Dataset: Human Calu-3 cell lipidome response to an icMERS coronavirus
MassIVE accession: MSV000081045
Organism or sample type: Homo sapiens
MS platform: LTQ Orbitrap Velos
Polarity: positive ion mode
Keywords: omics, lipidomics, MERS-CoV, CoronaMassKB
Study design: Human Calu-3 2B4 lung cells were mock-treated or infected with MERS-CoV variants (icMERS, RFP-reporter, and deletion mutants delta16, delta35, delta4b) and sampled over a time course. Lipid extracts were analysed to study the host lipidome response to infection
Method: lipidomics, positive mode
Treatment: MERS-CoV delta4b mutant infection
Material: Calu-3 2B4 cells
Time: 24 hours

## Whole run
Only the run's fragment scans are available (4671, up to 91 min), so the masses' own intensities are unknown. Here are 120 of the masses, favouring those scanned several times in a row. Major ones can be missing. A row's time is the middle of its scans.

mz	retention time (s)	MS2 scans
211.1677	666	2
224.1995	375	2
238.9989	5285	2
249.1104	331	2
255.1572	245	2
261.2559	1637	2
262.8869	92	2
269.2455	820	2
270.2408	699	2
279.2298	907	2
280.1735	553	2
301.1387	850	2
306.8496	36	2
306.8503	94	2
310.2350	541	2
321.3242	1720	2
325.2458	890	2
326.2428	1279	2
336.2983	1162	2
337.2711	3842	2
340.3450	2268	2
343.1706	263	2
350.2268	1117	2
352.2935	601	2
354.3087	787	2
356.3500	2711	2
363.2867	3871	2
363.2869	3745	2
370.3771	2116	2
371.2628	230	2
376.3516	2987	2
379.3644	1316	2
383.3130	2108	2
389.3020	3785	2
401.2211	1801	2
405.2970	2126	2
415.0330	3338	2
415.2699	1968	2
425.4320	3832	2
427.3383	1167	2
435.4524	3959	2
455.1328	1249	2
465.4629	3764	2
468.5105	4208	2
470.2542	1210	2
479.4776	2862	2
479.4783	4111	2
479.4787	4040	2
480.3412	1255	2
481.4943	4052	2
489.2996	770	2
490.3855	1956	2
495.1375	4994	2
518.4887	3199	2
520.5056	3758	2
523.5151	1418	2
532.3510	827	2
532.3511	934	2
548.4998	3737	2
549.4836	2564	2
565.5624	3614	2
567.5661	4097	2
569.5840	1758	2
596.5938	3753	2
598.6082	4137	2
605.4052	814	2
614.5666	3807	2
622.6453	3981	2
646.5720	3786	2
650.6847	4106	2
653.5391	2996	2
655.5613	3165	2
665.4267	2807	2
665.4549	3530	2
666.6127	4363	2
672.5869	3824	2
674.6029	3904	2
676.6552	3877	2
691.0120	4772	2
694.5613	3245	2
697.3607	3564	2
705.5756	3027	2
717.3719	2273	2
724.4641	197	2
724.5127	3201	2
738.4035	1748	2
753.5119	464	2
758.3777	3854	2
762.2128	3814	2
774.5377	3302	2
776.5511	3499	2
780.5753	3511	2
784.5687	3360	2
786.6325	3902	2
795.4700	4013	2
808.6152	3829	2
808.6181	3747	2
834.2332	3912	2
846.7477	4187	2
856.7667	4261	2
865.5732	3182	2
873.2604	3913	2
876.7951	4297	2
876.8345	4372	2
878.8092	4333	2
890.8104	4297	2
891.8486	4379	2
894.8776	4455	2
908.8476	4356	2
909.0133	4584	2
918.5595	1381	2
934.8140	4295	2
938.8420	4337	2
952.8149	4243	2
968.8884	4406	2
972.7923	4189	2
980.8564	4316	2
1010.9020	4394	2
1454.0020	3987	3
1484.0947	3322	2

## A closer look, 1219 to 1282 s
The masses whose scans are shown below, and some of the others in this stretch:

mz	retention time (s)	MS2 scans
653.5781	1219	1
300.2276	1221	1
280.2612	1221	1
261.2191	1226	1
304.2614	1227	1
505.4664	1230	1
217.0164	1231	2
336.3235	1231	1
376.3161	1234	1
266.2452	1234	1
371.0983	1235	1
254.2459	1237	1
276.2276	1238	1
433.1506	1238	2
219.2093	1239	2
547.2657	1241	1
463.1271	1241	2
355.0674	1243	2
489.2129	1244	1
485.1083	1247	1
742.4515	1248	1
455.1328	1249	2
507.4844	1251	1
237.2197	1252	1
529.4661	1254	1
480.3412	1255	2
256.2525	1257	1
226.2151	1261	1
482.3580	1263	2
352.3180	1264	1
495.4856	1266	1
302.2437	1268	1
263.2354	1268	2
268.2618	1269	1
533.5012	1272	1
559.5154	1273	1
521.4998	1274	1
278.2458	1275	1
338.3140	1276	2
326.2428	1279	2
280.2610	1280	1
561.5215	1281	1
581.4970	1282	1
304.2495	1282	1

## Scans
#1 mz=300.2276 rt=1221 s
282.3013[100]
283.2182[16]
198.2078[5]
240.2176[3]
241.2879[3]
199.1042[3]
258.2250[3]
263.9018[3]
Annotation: The ion is C18H31NNaO+. This ion alone may not settle the call.

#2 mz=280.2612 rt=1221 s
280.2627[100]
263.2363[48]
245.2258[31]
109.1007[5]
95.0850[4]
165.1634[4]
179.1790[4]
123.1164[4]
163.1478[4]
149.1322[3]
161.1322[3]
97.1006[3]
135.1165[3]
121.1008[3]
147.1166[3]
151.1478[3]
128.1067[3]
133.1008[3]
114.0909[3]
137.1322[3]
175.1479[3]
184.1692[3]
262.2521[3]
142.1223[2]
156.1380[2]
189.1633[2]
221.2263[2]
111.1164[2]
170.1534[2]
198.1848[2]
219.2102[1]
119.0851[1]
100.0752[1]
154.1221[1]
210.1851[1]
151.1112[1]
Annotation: The ion is C18H34NO+. Class: Fatty Acyls.
Fragment ions:
- 95.0850 = C7H11+
- 97.1006 = C7H13+
- 109.1007 = C8H13+
- 111.1164 = C8H15+
- 114.0909 = C6H12NO+
- 121.1008 = C9H13+
- 123.1164 = C9H15+
- 128.1067 = C7H14NO+
- 133.1008 = C10H13+
- 135.1165 = C10H15+
- 137.1322 = C10H17+
- 142.1223 = C8H16NO+
- 147.1166 = C11H15+
- 149.1322 = C11H17+
- 151.1478 = C11H19+
- 156.1380 = C9H18NO+
- 163.1478 = C12H19+
- 165.1634 = C12H21+
- 170.1534 = C10H20NO+
- 179.1790 = C13H23+
- 184.1692 = C11H22NO+ (C7H12 lost)
- 198.1848 = C12H24NO+ (C6H10 lost)
- 221.2263 = C16H29+ (C2H5NO lost)
- 245.2258 = C18H29+ (H2O + NH3 lost)
- 262.2521 = C18H32N+ (H2O lost)
- 263.2363 = C18H31O+ (NH3 lost)
- 280.2627 = C18H34NO+ precursor

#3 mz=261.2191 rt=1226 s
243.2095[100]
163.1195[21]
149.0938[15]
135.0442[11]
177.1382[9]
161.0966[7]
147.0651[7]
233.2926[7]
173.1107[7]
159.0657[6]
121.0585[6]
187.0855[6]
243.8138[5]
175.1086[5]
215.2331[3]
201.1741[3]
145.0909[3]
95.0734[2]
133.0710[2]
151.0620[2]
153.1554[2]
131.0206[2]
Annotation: Tentative composition C18H29O+.
Fragment ions:
- 243.2095 = C18H27+ (H2O lost)

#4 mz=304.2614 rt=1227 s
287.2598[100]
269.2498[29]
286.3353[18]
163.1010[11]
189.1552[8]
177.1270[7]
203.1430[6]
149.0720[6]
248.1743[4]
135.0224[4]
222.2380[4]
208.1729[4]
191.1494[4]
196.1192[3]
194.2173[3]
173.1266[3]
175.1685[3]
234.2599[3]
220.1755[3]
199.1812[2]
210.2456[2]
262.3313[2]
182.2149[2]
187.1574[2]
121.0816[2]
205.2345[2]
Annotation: Tentative composition C20H34NO+.
Fragment ions:
- 177.1270 = C12H17O+
- 203.1430 = C14H19O+
- 287.2598 = C20H33N+•

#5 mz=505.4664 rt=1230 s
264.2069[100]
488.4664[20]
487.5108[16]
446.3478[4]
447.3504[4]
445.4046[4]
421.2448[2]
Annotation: Tentative composition C30H62N2NaO2+. This ion alone may not settle the call.

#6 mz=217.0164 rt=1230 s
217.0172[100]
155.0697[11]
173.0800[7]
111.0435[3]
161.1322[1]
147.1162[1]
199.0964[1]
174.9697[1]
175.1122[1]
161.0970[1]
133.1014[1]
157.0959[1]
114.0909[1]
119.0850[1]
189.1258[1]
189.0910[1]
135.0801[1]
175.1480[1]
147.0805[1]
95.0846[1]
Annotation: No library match. No confident formula. Precursor loses C3H6 to 174.9697. Low-mass fragments fit 111.0435 C6H7O2+.

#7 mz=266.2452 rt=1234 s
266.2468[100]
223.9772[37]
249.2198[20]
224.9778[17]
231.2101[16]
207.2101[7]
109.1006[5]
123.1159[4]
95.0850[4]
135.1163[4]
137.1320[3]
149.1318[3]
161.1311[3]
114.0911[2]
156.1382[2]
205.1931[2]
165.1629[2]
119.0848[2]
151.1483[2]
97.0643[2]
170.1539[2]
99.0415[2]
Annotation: The ion is C17H32NO+.
Fragment ions:
- 95.0850 = C7H11+
- 97.0643 = C6H9O+
- 109.1006 = C8H13+
- 114.0911 = C6H12NO+
- 119.0848 = C9H11+
- 123.1159 = C9H15+
- 135.1163 = C10H15+
- 137.1320 = C10H17+
- 149.1318 = C11H17+
- 151.1483 = C11H19+
- 156.1382 = C9H18NO+
- 165.1629 = C12H21+
- 170.1539 = C10H20NO+ (C7H12 lost)
- 207.2101 = C15H27+ (C2H5NO lost)
- 231.2101 = C17H27+ (H2O + NH3 lost)
- 249.2198 = C17H29O+ (NH3 lost)
- 266.2468 = C17H32NO+ precursor

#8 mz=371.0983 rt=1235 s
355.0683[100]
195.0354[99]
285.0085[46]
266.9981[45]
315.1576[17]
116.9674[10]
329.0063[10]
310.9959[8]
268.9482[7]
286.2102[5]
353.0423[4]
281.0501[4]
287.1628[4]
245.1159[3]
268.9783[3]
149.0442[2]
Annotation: Likely siloxane background ion.

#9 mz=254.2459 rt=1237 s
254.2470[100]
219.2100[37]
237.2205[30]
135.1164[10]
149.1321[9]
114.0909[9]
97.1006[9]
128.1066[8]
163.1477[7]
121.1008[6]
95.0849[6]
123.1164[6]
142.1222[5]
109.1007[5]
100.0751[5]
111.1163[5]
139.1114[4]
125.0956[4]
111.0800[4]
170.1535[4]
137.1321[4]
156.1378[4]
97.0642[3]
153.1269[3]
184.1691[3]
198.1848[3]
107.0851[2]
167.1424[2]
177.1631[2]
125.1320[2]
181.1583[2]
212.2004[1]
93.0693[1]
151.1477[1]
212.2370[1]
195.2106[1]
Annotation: Ion C16H32NO+, likely [M+H]+ of C16H31NO; structure open.
Fragment ions:
- 95.0849 = C7H11+
- 97.0642 = C6H9O+
- 97.1006 = C7H13+
- 100.0751 = C5H10NO+
- 107.0851 = C8H11+
- 109.1007 = C8H13+
- 111.0800 = C7H11O+
- 111.1163 = C8H15+
- 114.0909 = C6H12NO+
- 121.1008 = C9H13+
- 123.1164 = C9H15+
- 125.0956 = C8H13O+
- 125.1320 = C9H17+
- 128.1066 = C7H14NO+
- 135.1164 = C10H15+
- 137.1321 = C10H17+
- 139.1114 = C9H15O+
- 142.1222 = C8H16NO+
- 153.1269 = C10H17O+
- 156.1378 = C9H18NO+ (C7H14 lost)
- 167.1424 = C11H19O+ (C5H13N lost)
- 170.1535 = C10H20NO+ (C6H12 lost)
- 177.1631 = C13H21+
- 181.1583 = C12H21O+ (C4H11N lost)
- 184.1691 = C11H22NO+ (C5H10 lost)
- 198.1848 = C12H24NO+ (C4H8 lost)
- 219.2100 = C16H27+ (H2O + NH3 lost)
- 237.2205 = C16H29O+ (NH3 lost)
- 254.2470 = C16H32NO+ precursor

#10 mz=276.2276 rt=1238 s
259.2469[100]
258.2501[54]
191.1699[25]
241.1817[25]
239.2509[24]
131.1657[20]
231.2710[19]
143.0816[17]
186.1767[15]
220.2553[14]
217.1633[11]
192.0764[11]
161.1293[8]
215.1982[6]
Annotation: The ion is C16H31NNaO+. This ion alone may not settle the call. Some main peaks are unassigned, so the spectrum may be mixed.

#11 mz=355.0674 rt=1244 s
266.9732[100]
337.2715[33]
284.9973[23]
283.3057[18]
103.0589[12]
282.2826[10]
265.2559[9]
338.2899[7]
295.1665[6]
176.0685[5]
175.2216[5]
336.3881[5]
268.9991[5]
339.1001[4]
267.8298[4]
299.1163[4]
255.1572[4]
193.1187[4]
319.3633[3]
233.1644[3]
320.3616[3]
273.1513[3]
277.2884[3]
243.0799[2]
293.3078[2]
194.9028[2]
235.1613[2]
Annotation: Likely siloxane background ion. This scan alone may not settle the call.

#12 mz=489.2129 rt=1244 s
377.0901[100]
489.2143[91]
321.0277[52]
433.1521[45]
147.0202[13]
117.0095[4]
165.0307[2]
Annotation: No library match. Candidate ion formulas, none certain: C28H35NaO4P+, score 0.16. Precursor loses C4H8 to 433.1521.

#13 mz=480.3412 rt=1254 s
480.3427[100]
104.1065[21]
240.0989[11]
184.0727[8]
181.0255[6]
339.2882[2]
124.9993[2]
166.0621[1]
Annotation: Ion C24H51NO6P+, likely [M+H]+ of C24H50NO6P; structure open.
Fragment ions:
- 104.1065 = C5H14NO+
- 124.9993 = C2H6O4P+
- 181.0255 = C5H10O5P+
- 184.0727 = C5H15NO4P+
- 240.0989 = C8H19NO5P+
- 339.2882 = C21H39O3+
- 480.3427 = C24H51NO6P+ precursor

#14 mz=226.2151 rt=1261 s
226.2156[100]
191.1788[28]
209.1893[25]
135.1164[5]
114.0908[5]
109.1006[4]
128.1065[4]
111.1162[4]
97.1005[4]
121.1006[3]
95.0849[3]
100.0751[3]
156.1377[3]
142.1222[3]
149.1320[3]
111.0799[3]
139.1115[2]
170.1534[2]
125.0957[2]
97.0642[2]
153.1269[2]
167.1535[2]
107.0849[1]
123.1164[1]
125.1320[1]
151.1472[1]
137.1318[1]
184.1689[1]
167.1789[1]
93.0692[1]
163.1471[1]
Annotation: The ion is C14H28NO+.
Fragment ions:
- 95.0849 = C7H11+
- 97.0642 = C6H9O+
- 97.1005 = C7H13+
- 100.0751 = C5H10NO+
- 107.0849 = C8H11+
- 109.1006 = C8H13+
- 111.0799 = C7H11O+
- 111.1162 = C8H15+
- 114.0908 = C6H12NO+
- 121.1006 = C9H13+
- 123.1164 = C9H15+
- 125.0957 = C8H13O+
- 128.1065 = C7H14NO+ (C7H14 lost)
- 139.1115 = C9H15O+ (C5H13N lost)
- 142.1222 = C8H16NO+ (C6H12 lost)
- 149.1320 = C11H17+
- 153.1269 = C10H17O+ (C4H11N lost)
- 156.1377 = C9H18NO+ (C5H10 lost)
- 170.1534 = C10H20NO+ (C4H8 lost)
- 191.1788 = C14H23+ (H2O + NH3 lost)
- 209.1893 = C14H25O+ (NH3 lost)
- 226.2156 = C14H28NO+ precursor

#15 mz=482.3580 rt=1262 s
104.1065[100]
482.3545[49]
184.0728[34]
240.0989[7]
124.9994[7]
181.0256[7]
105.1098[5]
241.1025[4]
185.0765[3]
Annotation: [M+H]+ of LPC O-16:0, C24H52NO6P; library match, given at the level the spectrum supports.
Fragment ions:
- 104.1065 = C5H14NO+
- 124.9994 = C2H6O4P+
- 181.0256 = C5H10O5P+
- 184.0728 = C5H15NO4P+
- 240.0989 = C8H19NO5P+
- 482.3545 = C24H53NO6P+ precursor

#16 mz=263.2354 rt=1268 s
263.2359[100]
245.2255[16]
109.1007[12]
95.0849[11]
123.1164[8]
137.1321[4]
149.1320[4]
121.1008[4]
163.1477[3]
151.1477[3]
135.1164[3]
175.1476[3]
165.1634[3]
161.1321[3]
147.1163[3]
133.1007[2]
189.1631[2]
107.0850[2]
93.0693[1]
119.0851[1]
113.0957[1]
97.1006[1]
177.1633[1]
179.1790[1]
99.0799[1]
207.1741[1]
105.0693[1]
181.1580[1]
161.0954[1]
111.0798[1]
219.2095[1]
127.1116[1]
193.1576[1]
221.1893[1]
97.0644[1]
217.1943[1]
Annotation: The ion is C18H31O+. Class: Fatty Acyls.
Fragment ions:
- 93.0693 = C7H9+
- 95.0849 = C7H11+
- 97.1006 = C7H13+
- 99.0799 = C6H11O+
- 105.0693 = C8H9+
- 107.0850 = C8H11+
- 109.1007 = C8H13+
- 111.0798 = C7H11O+
- 113.0957 = C7H13O+
- 119.0851 = C9H11+
- 121.1008 = C9H13+
- 123.1164 = C9H15+
- 133.1007 = C10H13+
- 135.1164 = C10H15+
- 137.1321 = C10H17+
- 147.1163 = C11H15+
- 149.1320 = C11H17+
- 151.1477 = C11H19+
- 161.1321 = C12H17+
- 163.1477 = C12H19+
- 165.1634 = C12H21+ (C6H10O lost)
- 175.1476 = C13H19+ (C5H12O lost)
- 177.1633 = C13H21+ (C5H10O lost)
- 179.1790 = C13H23+ (C5H8O lost)
- 181.1580 = C12H21O+ (C6H10 lost)
- 189.1631 = C14H21+ (C4H10O lost)
- 207.1741 = C14H23O+ (C4H8 lost)
- 219.2095 = C16H27+ (C2H4O lost)
- 245.2255 = C18H29+ (H2O lost)
- 263.2359 = C18H31O+ precursor

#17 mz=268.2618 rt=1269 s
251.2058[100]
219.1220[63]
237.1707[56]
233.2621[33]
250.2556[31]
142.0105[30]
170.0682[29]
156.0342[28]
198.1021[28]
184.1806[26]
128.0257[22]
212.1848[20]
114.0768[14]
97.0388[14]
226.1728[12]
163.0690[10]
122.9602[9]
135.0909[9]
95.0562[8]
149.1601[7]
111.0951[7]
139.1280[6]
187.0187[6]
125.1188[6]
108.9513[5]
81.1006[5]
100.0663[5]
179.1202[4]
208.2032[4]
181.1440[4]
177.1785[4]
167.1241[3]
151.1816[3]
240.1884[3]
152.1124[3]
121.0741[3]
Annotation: Tentative composition C17H34NO+. This scan alone may not settle the call. Some main peaks are unassigned, so the spectrum may be mixed.

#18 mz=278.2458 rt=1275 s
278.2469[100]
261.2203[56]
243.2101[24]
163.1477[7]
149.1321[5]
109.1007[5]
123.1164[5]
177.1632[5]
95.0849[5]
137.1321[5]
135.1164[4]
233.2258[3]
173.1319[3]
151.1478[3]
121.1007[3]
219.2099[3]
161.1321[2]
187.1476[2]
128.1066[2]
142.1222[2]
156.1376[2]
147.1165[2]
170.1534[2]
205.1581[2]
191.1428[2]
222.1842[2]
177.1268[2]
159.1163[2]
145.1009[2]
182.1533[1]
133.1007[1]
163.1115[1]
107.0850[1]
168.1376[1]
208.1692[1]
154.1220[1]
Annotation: The ion is C18H32NO+.
Fragment ions:
- 95.0849 = C7H11+
- 109.1007 = C8H13+
- 121.1007 = C9H13+
- 123.1164 = C9H15+
- 135.1164 = C10H15+
- 137.1321 = C10H17+
- 149.1321 = C11H17+
- 151.1478 = C11H19+
- 161.1321 = C12H17+
- 163.1477 = C12H19+
- 177.1632 = C13H21+
- 219.2099 = C16H27+ (C2H5NO lost)
- 233.2258 = C17H29+ (CH3NO lost)
- 243.2101 = C18H27+ (H2O + NH3 lost)
- 261.2203 = C18H29O+ (NH3 lost)
- 278.2469 = C18H32NO+ precursor

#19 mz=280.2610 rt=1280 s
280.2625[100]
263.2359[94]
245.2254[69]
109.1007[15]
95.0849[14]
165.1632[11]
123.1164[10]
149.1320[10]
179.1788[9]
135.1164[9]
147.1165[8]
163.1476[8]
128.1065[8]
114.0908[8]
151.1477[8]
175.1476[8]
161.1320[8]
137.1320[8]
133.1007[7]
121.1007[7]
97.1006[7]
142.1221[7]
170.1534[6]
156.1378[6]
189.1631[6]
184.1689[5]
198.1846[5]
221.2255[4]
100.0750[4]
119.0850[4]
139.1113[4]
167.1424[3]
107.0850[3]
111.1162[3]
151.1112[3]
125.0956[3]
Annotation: The ion is C18H34NO+.
Fragment ions:
- 95.0849 = C7H11+
- 97.1006 = C7H13+
- 109.1007 = C8H13+
- 114.0908 = C6H12NO+
- 121.1007 = C9H13+
- 123.1164 = C9H15+
- 128.1065 = C7H14NO+
- 133.1007 = C10H13+
- 135.1164 = C10H15+
- 137.1320 = C10H17+
- 142.1221 = C8H16NO+
- 147.1165 = C11H15+
- 149.1320 = C11H17+
- 151.1477 = C11H19+
- 156.1378 = C9H18NO+
- 163.1476 = C12H19+
- 165.1632 = C12H21+
- 170.1534 = C10H20NO+
- 179.1788 = C13H23+
- 184.1689 = C11H22NO+ (C7H12 lost)
- 198.1846 = C12H24NO+ (C6H10 lost)
- 221.2255 = C16H29+ (C2H5NO lost)
- 245.2254 = C18H29+ (H2O + NH3 lost)
- 263.2359 = C18H31O+ (NH3 lost)
- 280.2625 = C18H34NO+ precursor

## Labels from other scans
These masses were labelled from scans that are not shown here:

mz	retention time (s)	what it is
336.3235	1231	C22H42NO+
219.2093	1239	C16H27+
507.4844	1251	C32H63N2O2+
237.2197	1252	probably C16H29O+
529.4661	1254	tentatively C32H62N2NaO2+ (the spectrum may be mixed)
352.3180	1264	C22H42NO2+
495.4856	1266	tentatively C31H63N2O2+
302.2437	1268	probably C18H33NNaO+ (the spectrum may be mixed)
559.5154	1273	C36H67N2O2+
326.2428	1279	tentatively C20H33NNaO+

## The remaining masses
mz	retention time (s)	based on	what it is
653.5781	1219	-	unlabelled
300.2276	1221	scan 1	probably C18H31NNaO+
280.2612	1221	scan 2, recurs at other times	C18H34NO+ (perhaps background, or a peak's tail)
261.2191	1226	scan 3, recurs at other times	tentatively C18H29O+ (perhaps background, or a peak's tail)
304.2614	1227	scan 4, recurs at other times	tentatively C20H34NO+ (perhaps background, or a peak's tail)
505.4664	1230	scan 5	tentatively C30H62N2NaO2+
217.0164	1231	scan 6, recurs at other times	unlabelled (perhaps background, or a peak's tail)
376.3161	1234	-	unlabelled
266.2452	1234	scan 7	C17H32NO+
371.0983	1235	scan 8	probably a siloxane background ion
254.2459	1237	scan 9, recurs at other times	probably C16H31NO [M+H]+ (perhaps background, or a peak's tail)
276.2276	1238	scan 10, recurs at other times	probably C16H31NNaO+ (the spectrum may be mixed) (perhaps background, or a peak's tail)
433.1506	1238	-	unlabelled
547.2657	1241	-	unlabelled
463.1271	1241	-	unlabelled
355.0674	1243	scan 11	probably a siloxane background ion
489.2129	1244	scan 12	unlabelled
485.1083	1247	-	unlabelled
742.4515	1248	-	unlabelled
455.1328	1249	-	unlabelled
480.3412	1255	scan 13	probably C24H50NO6P [M+H]+
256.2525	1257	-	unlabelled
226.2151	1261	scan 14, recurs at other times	C14H28NO+ (perhaps background, or a peak's tail)
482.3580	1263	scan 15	putatively LPC O-16:0, C24H52NO6P [M+H]+
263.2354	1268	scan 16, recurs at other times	C18H31O+ (perhaps background, or a peak's tail)
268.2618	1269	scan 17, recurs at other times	tentatively C17H34NO+ (the spectrum may be mixed) (perhaps background, or a peak's tail)
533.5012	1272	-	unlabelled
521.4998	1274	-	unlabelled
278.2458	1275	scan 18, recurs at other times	C18H32NO+ (perhaps background, or a peak's tail)
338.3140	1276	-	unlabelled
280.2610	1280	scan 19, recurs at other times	C18H34NO+ (perhaps background, or a peak's tail)
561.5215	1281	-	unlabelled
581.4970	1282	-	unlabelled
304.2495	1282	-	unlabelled